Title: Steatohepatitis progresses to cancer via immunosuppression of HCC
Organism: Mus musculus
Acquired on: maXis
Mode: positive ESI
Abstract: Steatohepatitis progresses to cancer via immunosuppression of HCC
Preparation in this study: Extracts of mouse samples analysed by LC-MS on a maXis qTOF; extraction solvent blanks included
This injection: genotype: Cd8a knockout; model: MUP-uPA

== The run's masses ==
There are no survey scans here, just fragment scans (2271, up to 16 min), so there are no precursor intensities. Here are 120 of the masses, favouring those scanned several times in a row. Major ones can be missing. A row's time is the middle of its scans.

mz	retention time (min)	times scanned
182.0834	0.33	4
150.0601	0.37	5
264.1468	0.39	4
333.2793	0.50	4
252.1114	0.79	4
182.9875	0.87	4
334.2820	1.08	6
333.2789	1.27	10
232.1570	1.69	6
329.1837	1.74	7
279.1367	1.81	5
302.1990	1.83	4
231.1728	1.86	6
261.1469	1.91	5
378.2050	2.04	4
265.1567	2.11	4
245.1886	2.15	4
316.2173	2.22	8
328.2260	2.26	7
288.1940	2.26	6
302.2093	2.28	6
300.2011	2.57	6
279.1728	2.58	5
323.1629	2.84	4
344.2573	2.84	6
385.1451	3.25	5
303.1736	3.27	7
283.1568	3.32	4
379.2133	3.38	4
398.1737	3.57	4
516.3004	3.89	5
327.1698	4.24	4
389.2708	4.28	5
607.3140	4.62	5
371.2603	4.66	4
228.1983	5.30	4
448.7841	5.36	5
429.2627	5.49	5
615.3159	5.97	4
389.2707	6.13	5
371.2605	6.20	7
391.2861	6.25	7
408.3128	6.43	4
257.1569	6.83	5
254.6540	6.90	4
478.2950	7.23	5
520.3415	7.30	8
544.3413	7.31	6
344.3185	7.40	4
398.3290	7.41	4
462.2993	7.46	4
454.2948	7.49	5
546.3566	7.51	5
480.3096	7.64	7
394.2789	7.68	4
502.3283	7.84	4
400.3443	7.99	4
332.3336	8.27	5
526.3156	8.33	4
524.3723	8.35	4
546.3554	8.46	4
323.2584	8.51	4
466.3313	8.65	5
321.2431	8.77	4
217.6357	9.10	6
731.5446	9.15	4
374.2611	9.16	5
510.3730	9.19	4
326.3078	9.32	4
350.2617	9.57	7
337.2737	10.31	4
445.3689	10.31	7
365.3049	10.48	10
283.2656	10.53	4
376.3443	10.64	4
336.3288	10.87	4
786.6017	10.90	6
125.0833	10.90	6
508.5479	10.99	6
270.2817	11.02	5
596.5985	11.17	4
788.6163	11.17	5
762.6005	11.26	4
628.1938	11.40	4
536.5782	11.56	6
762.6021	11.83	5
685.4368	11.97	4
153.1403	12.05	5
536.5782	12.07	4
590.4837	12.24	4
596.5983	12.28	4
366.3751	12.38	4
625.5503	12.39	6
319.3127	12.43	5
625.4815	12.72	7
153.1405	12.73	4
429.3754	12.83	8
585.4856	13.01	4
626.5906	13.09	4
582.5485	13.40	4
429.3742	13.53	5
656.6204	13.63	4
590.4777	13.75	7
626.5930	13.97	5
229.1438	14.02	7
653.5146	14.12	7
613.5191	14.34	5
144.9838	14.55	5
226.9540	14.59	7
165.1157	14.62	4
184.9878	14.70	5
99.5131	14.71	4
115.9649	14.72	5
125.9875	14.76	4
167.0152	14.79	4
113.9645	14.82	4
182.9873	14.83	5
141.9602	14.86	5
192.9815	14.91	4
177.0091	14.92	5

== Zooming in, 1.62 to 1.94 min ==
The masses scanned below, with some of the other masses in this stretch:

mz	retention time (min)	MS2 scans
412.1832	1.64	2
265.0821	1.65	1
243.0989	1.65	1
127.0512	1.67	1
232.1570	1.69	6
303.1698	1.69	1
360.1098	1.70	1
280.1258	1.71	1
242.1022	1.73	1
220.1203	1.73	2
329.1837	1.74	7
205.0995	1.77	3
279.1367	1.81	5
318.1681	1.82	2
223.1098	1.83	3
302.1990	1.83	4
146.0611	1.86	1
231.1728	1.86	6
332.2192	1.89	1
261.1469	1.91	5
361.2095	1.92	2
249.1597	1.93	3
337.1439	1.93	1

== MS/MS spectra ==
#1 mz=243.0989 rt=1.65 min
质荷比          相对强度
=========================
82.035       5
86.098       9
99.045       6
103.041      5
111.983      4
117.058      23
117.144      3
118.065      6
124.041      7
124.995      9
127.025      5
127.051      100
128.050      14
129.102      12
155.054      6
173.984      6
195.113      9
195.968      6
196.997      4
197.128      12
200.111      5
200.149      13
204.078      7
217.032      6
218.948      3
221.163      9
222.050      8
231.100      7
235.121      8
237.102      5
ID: Likely formula C10H14N2O5 ([M+H]+, ion C10H15N2O5+).
Annotated peaks:
  99.045: C5H7O2+ loss of C5H8N2O3
  118.065: C8H8N+ loss of C2H7NO5
  127.051: C5H7N2O2+ loss of C5H8O3
  128.050: C9H6N+
  129.102: C6H13N2O+ loss of C4H2O4
Structure candidates for C10H14N2O5 [M+H]+, most likely first:
  Thymidine, Cc1cn(C2CC(O)C(CO)O2)c(=O)[nH]c1=O: 0.26
  something else: 0.74

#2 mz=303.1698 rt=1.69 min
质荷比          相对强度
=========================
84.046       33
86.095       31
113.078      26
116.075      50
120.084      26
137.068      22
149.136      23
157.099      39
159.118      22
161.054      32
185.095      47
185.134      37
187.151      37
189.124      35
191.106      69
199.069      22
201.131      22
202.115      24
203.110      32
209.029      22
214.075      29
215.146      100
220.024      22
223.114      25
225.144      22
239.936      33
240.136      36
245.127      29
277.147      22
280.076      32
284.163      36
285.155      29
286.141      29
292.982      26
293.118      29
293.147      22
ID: Mass differences fit NH3 to 286.141. By mass alone: 86.095 C5H12N+, 84.046 C4H6NO+. Often a marker: 86.095 (leucine or isoleucine immonium), 84.046 (glutamate or glutamine fragment); isomers are possible. Formula: undetermined. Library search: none.

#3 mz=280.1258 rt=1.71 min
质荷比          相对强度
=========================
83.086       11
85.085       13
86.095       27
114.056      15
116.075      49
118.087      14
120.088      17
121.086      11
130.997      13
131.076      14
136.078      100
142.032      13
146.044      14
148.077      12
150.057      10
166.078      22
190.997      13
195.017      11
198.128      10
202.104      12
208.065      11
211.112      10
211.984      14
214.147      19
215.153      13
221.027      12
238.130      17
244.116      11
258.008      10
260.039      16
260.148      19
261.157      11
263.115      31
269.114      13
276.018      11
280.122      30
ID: By mass alone: 121.086 C5H13O3+, 118.087 C5H12NO2+, 114.056 C5H8NO2+, 86.095 C5H12N+, 83.086 C6H11+. Often a marker: 86.095 (leucine or isoleucine immonium); isomers are possible. Formula: undetermined. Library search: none.

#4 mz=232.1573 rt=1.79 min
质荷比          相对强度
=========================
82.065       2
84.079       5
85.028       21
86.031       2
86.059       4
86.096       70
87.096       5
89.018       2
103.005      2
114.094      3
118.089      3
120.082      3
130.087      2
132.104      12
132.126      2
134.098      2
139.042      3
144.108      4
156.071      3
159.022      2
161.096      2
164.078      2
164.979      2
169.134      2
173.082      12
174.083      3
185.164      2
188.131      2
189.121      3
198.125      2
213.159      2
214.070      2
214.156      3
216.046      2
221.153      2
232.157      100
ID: Ion formula C11H22NO4+; adduct and structure open. Class: Carboxylic acids and derivatives. A better scan would help confirm this.
Annotated peaks:
  85.028: C4H5O2+ loss of C7H17NO2
  86.059: C4H8NO+ loss of C7H14O3
  86.096: C5H12N+ loss of C6H10O4
  173.082: C8H13O4+ loss of C3H9N
  232.157: C11H22NO4+ precursor

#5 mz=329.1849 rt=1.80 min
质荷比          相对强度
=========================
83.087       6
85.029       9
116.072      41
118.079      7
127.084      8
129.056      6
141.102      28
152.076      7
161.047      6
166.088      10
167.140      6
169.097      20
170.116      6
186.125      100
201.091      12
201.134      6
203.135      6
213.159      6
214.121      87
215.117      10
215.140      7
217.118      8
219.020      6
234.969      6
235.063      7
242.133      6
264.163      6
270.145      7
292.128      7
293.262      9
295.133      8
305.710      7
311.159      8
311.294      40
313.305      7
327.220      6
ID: Best ion formula, uncertain: C14H25N4O5+. A better scan would help confirm this.
Annotated peaks:
  85.029: C4H5O2+
  116.072: C5H10NO2+
  129.056: C6H9O3+
  141.102: C7H13N2O+ loss of C7H12N2O4
  169.097: C8H13N2O2+ loss of C6H12N2O3
  201.134: C8H17N4O2+ loss of C6H8O3
  213.159: C11H21N2O2+ loss of C3H4N2O3
  215.117: C13H15N2O+
  215.140: C10H19N2O3+ loss of C4H6N2O2
  217.118: C9H17N2O4+ loss of C5H8N2O
  270.145: C12H20N3O4+ loss of C2H5NO
Structure candidates for C14H24N4O5 [M+H]+, most likely first:
  Asn-Val-Pro, CC(C)C(NC(=O)C(N)CC(N)=O)C(=O)N1CCCC1C(=O)O: 0.12
  something else: 0.88

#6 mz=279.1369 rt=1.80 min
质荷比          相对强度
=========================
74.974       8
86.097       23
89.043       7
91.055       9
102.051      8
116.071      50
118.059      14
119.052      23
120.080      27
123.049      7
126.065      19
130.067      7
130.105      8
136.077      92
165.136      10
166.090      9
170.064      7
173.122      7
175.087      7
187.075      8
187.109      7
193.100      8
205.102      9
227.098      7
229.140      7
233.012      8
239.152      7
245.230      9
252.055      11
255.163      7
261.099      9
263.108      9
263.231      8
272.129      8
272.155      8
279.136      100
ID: Likely formula C14H18N2O4 ([M+H]+, ion C14H19N2O4+). Class: Carboxylic acids and derivatives. A better scan would help confirm this.
Annotated peaks:
  86.097: C5H12N+ loss of C9H7NO4
  91.055: C7H7+ loss of C7H12N2O4
  116.071: C5H10NO2+ loss of C9H9NO2
  120.080: C8H10N+ loss of C6H9NO4
  136.077: C8H10NO+ loss of C6H9NO3
  175.087: C10H11N2O+ loss of C4H8O3
  187.075: C12H11O2+ loss of C2H8N2O2
  187.109: C8H15N2O3+ loss of C6H4O
  279.136: C14H19N2O4+ precursor

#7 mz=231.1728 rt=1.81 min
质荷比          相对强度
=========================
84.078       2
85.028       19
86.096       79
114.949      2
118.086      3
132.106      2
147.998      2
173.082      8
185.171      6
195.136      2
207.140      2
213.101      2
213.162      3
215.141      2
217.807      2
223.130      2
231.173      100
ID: Likely formula C11H22N2O3 ([M+H]+, ion C11H23N2O3+). Class: Carboxylic acids and derivatives. A better scan would help confirm this.
Annotated peaks:
  85.028: C4H5O2+ loss of C7H18N2O
  86.096: C5H12N+ loss of C6H11NO3
  118.086: C5H12NO2+ loss of C6H11NO
  231.173: C11H23N2O3+ precursor

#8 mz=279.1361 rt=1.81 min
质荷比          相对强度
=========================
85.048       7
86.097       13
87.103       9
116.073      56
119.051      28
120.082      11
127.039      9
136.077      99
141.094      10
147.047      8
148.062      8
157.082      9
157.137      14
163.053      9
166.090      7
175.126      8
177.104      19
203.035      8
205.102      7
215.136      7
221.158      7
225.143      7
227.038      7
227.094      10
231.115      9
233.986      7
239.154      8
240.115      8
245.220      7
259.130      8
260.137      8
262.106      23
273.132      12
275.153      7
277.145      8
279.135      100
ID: [M+H]+ of C14H18N2O4; a weak lead is tyrosyl-proline, NC(Cc1ccc(O)cc1)C(=O)N1CCCC1C(=O)O or something close to it. Class: Carboxylic acids and derivatives.
Annotated peaks:
  86.097: C5H12N+ loss of C9H7NO4
  120.082: C8H10N+ loss of C6H9NO4
  127.039: C6H7O3+ loss of C8H12N2O
  136.077: C8H10NO+ loss of C6H9NO3
  163.053: C13H7+
  177.104: C10H13N2O+ loss of C4H6O3
  262.106: C14H16NO4+ loss of NH3
  279.135: C14H19N2O4+ precursor
Structure candidates for C14H18N2O4 [M+H]+, most likely first:
  tyrosyl-proline, NC(Cc1ccc(O)cc1)C(=O)N1CCCC1C(=O)O: 0.42
  something else: 0.58

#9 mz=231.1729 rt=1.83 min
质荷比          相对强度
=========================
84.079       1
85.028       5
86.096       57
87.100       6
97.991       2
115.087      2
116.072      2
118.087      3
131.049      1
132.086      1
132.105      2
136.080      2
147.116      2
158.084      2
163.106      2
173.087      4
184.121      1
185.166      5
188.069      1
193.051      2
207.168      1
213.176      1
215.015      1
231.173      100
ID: Candidate ion formulas, none certain: C11H23N2O3+ 0.23. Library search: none.

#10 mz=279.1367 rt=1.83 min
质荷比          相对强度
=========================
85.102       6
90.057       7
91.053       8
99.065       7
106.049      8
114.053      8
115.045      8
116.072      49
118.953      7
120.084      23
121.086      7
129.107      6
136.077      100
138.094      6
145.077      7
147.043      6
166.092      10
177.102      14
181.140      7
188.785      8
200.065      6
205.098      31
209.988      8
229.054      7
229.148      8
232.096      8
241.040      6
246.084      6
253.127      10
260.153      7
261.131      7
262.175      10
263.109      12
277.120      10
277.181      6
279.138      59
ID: By mass alone: 116.072 C5H10NO2+, 106.049 C3H8NO3+, 85.102 C6H13+. Formula: undetermined. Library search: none.

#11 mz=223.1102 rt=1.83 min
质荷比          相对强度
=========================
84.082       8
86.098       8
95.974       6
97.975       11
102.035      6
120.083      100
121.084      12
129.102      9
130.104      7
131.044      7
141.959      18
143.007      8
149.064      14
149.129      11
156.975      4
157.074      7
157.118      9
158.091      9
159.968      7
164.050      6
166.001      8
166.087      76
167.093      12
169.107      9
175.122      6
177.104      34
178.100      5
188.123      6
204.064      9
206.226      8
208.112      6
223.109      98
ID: Ion formula C11H15N2O3+; adduct and structure open. A better scan would help confirm this.

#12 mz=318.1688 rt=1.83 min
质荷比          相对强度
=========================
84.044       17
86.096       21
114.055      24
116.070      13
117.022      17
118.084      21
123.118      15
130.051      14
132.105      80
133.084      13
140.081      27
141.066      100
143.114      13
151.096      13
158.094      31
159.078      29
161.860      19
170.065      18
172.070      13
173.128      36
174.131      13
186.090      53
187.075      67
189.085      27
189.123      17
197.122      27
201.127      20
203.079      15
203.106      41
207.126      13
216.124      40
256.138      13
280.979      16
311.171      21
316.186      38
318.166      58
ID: Likely formula C13H23N3O6 ([M+H]+, ion C13H24N3O6+). A better scan would help confirm this.
Annotated peaks:
  84.044: C4H6NO+
  86.096: C5H12N+
  114.055: C5H8NO2+
  116.070: C5H10NO2+
  123.118: C9H15+ loss of C4H9N3O6
  130.051: C5H8NO3+ loss of C8H16N2O3
  140.081: C6H10N3O+ loss of C7H14O5
  141.066: C6H9N2O2+ loss of C7H15NO4
  151.096: C6H15O4+ loss of C7H9N3O2
  159.078: C6H11N2O3+ loss of C7H13NO3
  170.065: C4H12NO6+ loss of C9H12N2
  172.070: C6H10N3O3+ loss of C7H14O3
  173.128: C8H17N2O2+ loss of C5H7NO4
  186.090: C12H12NO+
  187.075: C12H11O2+
  189.085: C7H13N2O4+ loss of C6H11NO2
  189.123: C8H17N2O3+ loss of C5H7NO3
  216.124: C10H18NO4+ loss of C3H6N2O2
  318.166: C13H24N3O6+ precursor

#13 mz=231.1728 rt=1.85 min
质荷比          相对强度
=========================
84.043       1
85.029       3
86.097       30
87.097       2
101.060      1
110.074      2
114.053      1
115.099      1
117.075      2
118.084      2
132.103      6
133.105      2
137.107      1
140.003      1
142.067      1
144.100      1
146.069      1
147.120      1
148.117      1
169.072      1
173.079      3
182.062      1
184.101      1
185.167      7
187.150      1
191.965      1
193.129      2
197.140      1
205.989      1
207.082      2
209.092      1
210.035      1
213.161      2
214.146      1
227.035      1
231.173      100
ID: Likely formula C11H22N2O3 ([M+H]+, ion C11H23N2O3+). Class: Carboxylic acids and derivatives.
Annotated peaks:
  84.043: C4H6NO+ loss of C7H17NO2
  85.029: C4H5O2+ loss of C7H18N2O
  86.097: C5H12N+ loss of C6H11NO3
  101.060: C5H9O2+ loss of C6H14N2O
  114.053: C5H8NO2+ loss of C6H15NO
  132.103: C6H14NO2+ loss of C5H9NO
  144.100: C7H14NO2+ loss of C4H9NO
  185.167: C10H21N2O+ loss of CH2O2
  213.161: C11H21N2O2+ loss of H2O
  231.173: C11H23N2O3+ precursor

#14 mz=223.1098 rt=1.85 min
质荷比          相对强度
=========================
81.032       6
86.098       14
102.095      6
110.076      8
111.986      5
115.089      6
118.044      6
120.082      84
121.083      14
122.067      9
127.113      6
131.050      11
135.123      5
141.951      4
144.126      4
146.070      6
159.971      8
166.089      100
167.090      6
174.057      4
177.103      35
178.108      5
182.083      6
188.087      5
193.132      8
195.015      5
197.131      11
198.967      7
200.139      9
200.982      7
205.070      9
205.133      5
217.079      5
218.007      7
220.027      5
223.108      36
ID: [M+H]+ of C11H14N2O3; a weak lead is Glycyl-phenylalanine, NCC(=O)NC(Cc1ccccc1)C(=O)O or something close to it. Class: Carboxylic acids and derivatives.
Annotated peaks:
  81.032: C5H5O+ loss of C6H10N2O2
  86.098: C5H12N+ loss of C6H3NO3
  120.082: C8H10N+ loss of C3H5NO3
  127.113: C8H15O+ loss of C3N2O2
  131.050: C9H7O+ loss of C2H8N2O2
  177.103: C10H13N2O+ loss of CH2O2
  223.108: C11H15N2O3+ precursor

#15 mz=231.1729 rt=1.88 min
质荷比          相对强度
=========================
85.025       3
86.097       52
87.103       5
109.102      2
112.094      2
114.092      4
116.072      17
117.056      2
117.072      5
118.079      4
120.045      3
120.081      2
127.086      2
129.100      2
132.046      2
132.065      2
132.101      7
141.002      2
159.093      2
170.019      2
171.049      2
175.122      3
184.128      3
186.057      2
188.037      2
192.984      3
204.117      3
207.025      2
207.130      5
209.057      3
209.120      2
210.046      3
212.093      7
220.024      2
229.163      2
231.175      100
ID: By mass alone: 116.072 C5H10NO2+, 86.097 C5H12N+. Often a marker: 86.097 (leucine or isoleucine immonium); isomers are possible. Formula: undetermined. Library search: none.

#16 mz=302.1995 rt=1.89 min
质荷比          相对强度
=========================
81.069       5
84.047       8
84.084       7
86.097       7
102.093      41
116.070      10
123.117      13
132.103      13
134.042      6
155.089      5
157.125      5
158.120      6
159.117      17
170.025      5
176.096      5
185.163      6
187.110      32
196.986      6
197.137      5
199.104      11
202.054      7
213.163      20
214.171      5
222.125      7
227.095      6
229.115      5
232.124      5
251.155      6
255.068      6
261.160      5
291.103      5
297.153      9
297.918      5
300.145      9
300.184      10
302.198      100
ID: By mass alone: 102.093 C5H12NO+, 86.097 C5H12N+. Often a marker: 86.097 (leucine or isoleucine immonium); isomers are possible. Formula: undetermined. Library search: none.

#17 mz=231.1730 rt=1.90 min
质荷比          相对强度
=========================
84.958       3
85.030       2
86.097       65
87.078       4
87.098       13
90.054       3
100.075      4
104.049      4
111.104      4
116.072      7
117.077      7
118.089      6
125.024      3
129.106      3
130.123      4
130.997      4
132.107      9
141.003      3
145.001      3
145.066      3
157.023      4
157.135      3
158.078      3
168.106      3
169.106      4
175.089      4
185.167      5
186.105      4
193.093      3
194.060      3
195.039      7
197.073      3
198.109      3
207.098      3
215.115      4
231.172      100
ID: Likely formula C11H22N2O3 ([M+H]+, ion C11H23N2O3+). Class: Carboxylic acids and derivatives.
Annotated peaks:
  86.097: C5H12N+ loss of C6H11NO3
  100.075: C5H10NO+ loss of C6H13NO2
  104.049: C7H6N+
  125.024: C6H5O3+
  130.123: C7H16NO+ loss of C4H7NO2
  231.172: C11H23N2O3+ precursor

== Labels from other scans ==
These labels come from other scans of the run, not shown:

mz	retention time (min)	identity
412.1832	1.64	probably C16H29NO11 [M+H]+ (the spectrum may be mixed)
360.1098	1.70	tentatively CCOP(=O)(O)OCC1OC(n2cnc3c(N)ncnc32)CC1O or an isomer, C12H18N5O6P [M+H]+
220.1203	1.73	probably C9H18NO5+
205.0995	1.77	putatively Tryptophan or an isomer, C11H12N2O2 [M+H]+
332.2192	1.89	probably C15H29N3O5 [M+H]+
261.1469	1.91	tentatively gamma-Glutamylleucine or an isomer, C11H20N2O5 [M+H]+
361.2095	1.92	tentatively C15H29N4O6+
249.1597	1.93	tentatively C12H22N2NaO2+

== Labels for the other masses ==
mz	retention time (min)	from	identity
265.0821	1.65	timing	probably [M+Na]+ of the molecule that gives 243.0989 (C10H14N2O5)
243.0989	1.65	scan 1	probably C10H14N2O5 [M+H]+
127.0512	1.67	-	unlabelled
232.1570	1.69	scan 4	probably C11H22NO4+
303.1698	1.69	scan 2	unlabelled
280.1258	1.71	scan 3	unlabelled
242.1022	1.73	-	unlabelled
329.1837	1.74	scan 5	tentatively C14H25N4O5+
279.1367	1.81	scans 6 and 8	tentatively tyrosyl-proline or an isomer, C14H18N2O4 [M+H]+
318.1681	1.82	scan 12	probably C13H23N3O6 [M+H]+
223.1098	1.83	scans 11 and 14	tentatively Glycyl-phenylalanine or an isomer, C11H14N2O3 [M+H]+
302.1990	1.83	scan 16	unlabelled
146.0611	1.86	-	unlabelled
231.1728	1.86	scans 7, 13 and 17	probably C11H22N2O3 [M+H]+
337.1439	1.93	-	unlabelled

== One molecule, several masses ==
- At 1.65 min, 2 masses probably come from one molecule, C10H14N2O5: 243.0989 [M+H]+ and 265.0821 [M+Na]+.